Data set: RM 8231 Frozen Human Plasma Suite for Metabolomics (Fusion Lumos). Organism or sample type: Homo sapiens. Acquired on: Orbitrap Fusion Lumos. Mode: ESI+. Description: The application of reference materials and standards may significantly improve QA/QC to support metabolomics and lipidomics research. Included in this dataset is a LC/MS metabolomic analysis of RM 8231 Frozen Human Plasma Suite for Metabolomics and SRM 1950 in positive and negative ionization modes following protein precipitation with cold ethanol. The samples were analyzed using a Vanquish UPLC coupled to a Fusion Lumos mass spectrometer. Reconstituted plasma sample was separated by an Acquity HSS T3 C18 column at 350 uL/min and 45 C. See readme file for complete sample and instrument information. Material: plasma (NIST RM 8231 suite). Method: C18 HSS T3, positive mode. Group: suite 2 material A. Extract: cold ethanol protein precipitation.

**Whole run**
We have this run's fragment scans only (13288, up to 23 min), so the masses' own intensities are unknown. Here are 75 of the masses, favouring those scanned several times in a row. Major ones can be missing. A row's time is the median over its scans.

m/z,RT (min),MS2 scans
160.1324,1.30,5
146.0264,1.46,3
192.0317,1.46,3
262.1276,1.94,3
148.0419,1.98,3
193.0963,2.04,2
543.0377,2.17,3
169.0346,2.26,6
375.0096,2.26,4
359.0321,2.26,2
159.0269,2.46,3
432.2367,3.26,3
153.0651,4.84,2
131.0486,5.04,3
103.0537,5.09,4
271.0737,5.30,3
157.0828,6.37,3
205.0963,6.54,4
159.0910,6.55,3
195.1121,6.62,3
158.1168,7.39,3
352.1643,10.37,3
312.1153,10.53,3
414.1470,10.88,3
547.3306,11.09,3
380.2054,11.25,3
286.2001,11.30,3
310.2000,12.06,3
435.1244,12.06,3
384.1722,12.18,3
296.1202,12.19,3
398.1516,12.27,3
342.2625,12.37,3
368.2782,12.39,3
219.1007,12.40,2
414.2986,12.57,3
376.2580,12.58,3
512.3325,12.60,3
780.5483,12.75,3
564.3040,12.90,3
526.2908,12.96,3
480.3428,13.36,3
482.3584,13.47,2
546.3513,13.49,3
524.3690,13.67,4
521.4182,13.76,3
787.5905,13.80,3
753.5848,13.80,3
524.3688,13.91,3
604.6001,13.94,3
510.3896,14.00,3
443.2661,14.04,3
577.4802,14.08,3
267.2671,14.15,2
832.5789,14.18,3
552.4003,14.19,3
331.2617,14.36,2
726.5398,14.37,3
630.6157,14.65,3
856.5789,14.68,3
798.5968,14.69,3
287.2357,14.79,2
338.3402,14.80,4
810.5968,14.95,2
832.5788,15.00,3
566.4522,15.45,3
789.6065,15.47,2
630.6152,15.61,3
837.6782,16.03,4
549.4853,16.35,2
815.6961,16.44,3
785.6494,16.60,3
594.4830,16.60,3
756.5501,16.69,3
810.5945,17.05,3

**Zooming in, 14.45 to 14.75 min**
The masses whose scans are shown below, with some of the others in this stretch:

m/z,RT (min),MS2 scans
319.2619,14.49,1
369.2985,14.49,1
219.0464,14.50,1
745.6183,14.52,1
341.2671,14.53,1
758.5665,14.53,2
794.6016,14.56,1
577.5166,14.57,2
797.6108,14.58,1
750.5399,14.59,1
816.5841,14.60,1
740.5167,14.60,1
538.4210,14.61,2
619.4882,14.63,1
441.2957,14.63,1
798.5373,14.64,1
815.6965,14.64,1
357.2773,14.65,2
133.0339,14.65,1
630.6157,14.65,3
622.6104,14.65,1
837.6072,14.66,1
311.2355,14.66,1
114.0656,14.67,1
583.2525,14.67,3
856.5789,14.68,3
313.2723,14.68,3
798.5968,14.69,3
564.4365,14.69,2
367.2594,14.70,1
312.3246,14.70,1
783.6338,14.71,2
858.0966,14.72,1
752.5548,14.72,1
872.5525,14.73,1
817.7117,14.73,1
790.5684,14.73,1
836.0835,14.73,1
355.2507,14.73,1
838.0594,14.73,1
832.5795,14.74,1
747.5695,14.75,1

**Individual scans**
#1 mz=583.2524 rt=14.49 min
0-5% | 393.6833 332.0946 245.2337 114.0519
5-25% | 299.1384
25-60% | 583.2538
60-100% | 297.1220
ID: Best ion formula, uncertain: C33H35N4O6+.
Possible structures for C33H34N4O6 [M+H]+ (probability): C=CC1=C(C)C(=O)NC1=Cc1[nH]c(Cc2[nH]c3c(c2CCC(=O)O)C(C)C2=C(C=C)C(=O)NC2=C3)c(CCC(=O)O)c1C, p=17% | other, p=83%
Assigned peaks: 297.1220 C17H17N2O3+ | 299.1384 C20H17N3+• | 583.2538 precursor

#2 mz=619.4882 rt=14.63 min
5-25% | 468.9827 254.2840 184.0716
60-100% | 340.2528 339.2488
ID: Best ion formula, uncertain: C36H68NaO6+. A better scan would help confirm this.
Assigned peaks: 339.2488 C18H36NaO4+

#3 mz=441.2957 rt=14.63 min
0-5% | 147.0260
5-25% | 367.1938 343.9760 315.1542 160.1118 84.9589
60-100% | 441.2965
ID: Best ion formula, uncertain: C26H42NaO4+.

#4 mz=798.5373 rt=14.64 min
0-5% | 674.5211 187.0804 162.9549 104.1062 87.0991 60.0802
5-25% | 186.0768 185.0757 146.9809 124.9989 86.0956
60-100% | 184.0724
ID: Likely the lipid PC 34:1 (C42H82NO8P, [M+K]+). Another ion of the same compound would help confirm this.
Assigned peaks: 86.0956 C5H12N+

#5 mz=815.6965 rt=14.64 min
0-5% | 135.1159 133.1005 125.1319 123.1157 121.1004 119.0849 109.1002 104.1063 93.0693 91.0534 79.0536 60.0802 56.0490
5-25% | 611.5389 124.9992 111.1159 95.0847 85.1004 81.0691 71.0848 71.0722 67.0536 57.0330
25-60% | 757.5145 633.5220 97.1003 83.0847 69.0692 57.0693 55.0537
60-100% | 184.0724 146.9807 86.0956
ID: Best ion formula, uncertain: C47H96N2O6P+.
Assigned peaks: 55.0537 C4H7+ | 57.0330 C3H5O+ | 57.0693 C4H9+ | 67.0536 C5H7+ | 69.0692 C5H9+ | 71.0848 C5H11+ | 81.0691 C6H9+ | 83.0847 C6H11+ | 85.1004 C6H13+ | 86.0956 C5H12N+ | 91.0534 C7H7+ | 95.0847 C7H11+ | 97.1003 C7H13+ | 109.1002 C8H13+ | 111.1159 C8H15+ | 124.9992 C2H6O4P+ | 184.0724 C5H15NO4P+

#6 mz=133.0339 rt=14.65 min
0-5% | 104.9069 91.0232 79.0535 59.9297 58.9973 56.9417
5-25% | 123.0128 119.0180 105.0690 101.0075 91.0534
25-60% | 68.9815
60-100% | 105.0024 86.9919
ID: Probably not a sample metabolite as such: magnesium adduct ion, MgC3H9O4+.

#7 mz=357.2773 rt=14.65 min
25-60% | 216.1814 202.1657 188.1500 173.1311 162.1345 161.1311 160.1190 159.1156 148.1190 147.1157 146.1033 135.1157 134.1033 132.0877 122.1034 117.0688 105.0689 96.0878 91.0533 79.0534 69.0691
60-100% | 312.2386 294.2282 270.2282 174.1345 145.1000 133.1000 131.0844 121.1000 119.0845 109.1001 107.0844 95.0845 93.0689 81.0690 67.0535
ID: Best ion formula, uncertain: C24H37O2+.
Assigned peaks: 67.0535 C5H7+ | 69.0691 C5H9+ | 79.0534 C6H7+ | 81.0690 C6H9+ | 91.0533 C7H7+ | 93.0689 C7H9+ | 95.0845 C7H11+ | 105.0689 C8H9+ | 107.0844 C8H11+ | 109.1001 C8H13+ | 117.0688 C9H9+ | 119.0845 C9H11+ | 121.1000 C9H13+ | 131.0844 C10H11+ | 133.1000 C10H13+ | 135.1157 C10H15+ | 145.1000 C11H13+ | 147.1157 C11H15+ | 159.1156 C12H15+ | 161.1311 C12H17+ | 173.1311 C13H17+

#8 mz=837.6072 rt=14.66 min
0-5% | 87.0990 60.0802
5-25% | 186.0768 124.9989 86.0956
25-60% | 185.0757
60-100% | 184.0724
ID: Best ion formula, uncertain: C47H86N2O8P+.
Assigned peaks: 86.0956 C5H12N+ | 124.9989 C2H6O4P+ | 184.0724 C5H15NO4P+

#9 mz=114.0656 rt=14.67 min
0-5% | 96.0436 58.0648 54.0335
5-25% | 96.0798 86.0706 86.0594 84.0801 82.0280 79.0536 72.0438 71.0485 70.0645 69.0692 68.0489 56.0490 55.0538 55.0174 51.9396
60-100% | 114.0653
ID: Ion C4H8N3O+, likely [M+H]+ of C4H7N3O; structure open.

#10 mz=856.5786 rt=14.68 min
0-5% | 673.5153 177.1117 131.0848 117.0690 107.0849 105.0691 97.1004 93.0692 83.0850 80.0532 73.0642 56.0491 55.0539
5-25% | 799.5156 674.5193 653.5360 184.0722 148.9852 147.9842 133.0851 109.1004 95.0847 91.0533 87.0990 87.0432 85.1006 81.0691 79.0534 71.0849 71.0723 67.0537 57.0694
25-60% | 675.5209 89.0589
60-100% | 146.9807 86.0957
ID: Best ion formula, uncertain: C48H84NNaO8P+. Class: Glycerophospholipids.
Assigned peaks: 57.0694 C4H9+ | 67.0537 C5H7+ | 71.0849 C5H11+ | 73.0642 C4H9O+ | 79.0534 C6H7+ | 81.0691 C6H9+ | 85.1006 C6H13+ | 86.0957 C5H12N+ | 87.0432 C4H7O2+ | 91.0533 C7H7+ | 93.0692 C7H9+ | 95.0847 C7H11+ | 97.1004 C7H13+ | 105.0691 C8H9+ | 109.1004 C8H13+ | 146.9807 C2H5NaO4P+ | 674.5193 C39H74NNaO4P+

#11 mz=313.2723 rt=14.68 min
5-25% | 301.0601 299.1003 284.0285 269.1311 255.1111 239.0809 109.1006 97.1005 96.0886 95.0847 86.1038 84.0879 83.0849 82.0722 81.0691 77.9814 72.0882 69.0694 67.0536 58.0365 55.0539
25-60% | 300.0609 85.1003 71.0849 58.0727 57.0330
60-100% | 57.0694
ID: Likely the lipid MG 16:0 (C19H38O4, [M+H-H2O]+).
Assigned peaks: 55.0539 C4H7+ | 57.0330 C3H5O+ | 57.0694 C4H9+ | 67.0536 C5H7+ | 69.0694 C5H9+ | 71.0849 C5H11+ | 81.0691 C6H9+ | 83.0849 C6H11+ | 85.1003 C6H13+ | 95.0847 C7H11+ | 97.1005 C7H13+ | 109.1006 C8H13+

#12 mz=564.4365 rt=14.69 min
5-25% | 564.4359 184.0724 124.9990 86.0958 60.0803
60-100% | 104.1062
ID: Ion C30H63NO6P+, likely [M+H]+ of C30H62NO6P; structure open. Class: Glycerophospholipids.
Assigned peaks: 60.0803 C3H10N+ | 86.0958 C5H12N+ | 104.1062 C5H14NO+ | 124.9990 C2H6O4P+ | 184.0724 C5H15NO4P+ | 564.4359 precursor

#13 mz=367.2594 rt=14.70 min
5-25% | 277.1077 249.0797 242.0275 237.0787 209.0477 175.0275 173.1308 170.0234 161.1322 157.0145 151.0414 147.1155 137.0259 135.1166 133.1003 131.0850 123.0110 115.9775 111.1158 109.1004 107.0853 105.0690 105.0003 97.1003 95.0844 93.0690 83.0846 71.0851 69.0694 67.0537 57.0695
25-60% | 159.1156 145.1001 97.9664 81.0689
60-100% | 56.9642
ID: Best ion formula, uncertain: C23H36NaO2+. Another ion of the same compound would help confirm this.
Assigned peaks: 57.0695 C4H9+ | 67.0537 C5H7+ | 69.0694 C5H9+ | 71.0851 C5H11+ | 81.0689 C6H9+ | 83.0846 C6H11+ | 93.0690 C7H9+ | 95.0844 C7H11+ | 97.1003 C7H13+ | 105.0690 C8H9+ | 107.0853 C8H11+ | 109.1004 C8H13+ | 111.1158 C8H15+ | 131.0850 C10H11+ | 133.1003 C10H13+ | 135.1166 C10H15+ | 145.1001 C11H13+ | 147.1155 C11H15+ | 159.1156 C12H15+ | 161.1322 C12H17+ | 173.1308 C13H17+

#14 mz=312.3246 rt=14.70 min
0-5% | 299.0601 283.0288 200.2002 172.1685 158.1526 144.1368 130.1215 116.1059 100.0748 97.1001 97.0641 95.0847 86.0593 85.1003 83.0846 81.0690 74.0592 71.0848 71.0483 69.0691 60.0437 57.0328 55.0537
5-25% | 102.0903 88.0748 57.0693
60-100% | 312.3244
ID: Tentatively Icosanamide, CCCCCCCCCCCCCCCCCCCC(N)=O or a related isomer (C20H41NO, [M+H]+). Class: Fatty Acyls.
Possible structures for C20H41NO [M+H]+ (probability): Icosanamide, CCCCCCCCCCCCCCCCCCCC(N)=O, p=35% | other, p=65%
Assigned peaks: 55.0537 C4H7+ | 57.0328 C3H5O+ | 57.0693 C4H9+ | 60.0437 C2H6NO+ | 69.0691 C5H9+ | 71.0483 C4H7O+ | 71.0848 C5H11+ | 74.0592 C3H8NO+ | 81.0690 C6H9+ | 83.0846 C6H11+ | 85.1003 C6H13+ | 86.0593 C4H8NO+ | 88.0748 C4H10NO+ | 95.0847 C7H11+ | 97.1001 C7H13+ | 100.0748 C5H10NO+ | 102.0903 C5H12NO+ | 116.1059 C6H14NO+ | 130.1215 C7H16NO+ | 144.1368 C8H18NO+ | 158.1526 C9H20NO+ | 312.3244 precursor

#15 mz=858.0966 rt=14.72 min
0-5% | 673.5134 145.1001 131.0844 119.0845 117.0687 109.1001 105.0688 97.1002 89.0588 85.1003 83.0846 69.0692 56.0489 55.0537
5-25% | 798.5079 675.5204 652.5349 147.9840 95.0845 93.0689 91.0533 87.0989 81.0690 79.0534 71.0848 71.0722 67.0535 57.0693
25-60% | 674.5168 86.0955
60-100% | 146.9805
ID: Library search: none. Formula: undetermined. Fragments with one fitting formula: 95.0845 C7H11+, 93.0689 C7H9+, 91.0533 C7H7+, 86.0955 C5H12N+, 81.0690 C6H9+, 79.0534 C6H7+, 71.0848 C5H11+, 67.0535 C5H7+, 57.0693 C4H9+.

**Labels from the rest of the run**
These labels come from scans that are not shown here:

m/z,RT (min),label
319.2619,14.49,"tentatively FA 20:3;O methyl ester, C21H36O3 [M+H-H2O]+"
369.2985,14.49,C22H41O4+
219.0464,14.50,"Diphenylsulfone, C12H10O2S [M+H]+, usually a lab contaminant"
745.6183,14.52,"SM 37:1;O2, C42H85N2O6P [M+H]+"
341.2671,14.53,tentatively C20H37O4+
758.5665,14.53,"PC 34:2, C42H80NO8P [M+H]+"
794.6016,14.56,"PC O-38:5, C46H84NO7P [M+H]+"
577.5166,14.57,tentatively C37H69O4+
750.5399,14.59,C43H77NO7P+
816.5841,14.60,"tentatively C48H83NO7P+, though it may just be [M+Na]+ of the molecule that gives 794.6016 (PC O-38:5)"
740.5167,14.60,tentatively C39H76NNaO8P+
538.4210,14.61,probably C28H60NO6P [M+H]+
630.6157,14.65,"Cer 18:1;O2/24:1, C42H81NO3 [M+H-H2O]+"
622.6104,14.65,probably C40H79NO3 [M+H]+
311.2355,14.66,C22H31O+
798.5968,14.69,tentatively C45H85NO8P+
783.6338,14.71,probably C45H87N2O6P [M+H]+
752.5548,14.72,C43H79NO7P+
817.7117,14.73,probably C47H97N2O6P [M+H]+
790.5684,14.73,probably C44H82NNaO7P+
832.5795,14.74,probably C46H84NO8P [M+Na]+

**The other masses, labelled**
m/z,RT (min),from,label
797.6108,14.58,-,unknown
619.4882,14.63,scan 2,tentatively C36H68NaO6+
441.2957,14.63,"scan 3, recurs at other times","tentatively C26H42NaO4+ (perhaps background, or a peak's tail)"
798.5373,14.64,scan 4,"likely PC 34:1, C42H82NO8P [M+K]+"
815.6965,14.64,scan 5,tentatively C47H96N2O6P+
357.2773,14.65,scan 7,tentatively C24H37O2+
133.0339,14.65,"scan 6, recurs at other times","probably a magnesium adduct ion (perhaps background, or a peak's tail)"
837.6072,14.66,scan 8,tentatively C47H86N2O8P+
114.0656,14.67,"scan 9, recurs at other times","probably C4H7N3O [M+H]+ (perhaps background, or a peak's tail)"
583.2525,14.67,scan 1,tentatively C33H35N4O6+
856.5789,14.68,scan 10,tentatively C48H84NNaO8P+
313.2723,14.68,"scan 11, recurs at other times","likely MG 16:0, C19H38O4 [M+H-H2O]+ (perhaps background, or a peak's tail)"
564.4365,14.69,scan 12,probably C30H62NO6P [M+H]+
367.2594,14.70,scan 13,tentatively C23H36NaO2+
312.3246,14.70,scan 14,"tentatively Icosanamide or an isomer, C20H41NO [M+H]+"
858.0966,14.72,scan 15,unknown
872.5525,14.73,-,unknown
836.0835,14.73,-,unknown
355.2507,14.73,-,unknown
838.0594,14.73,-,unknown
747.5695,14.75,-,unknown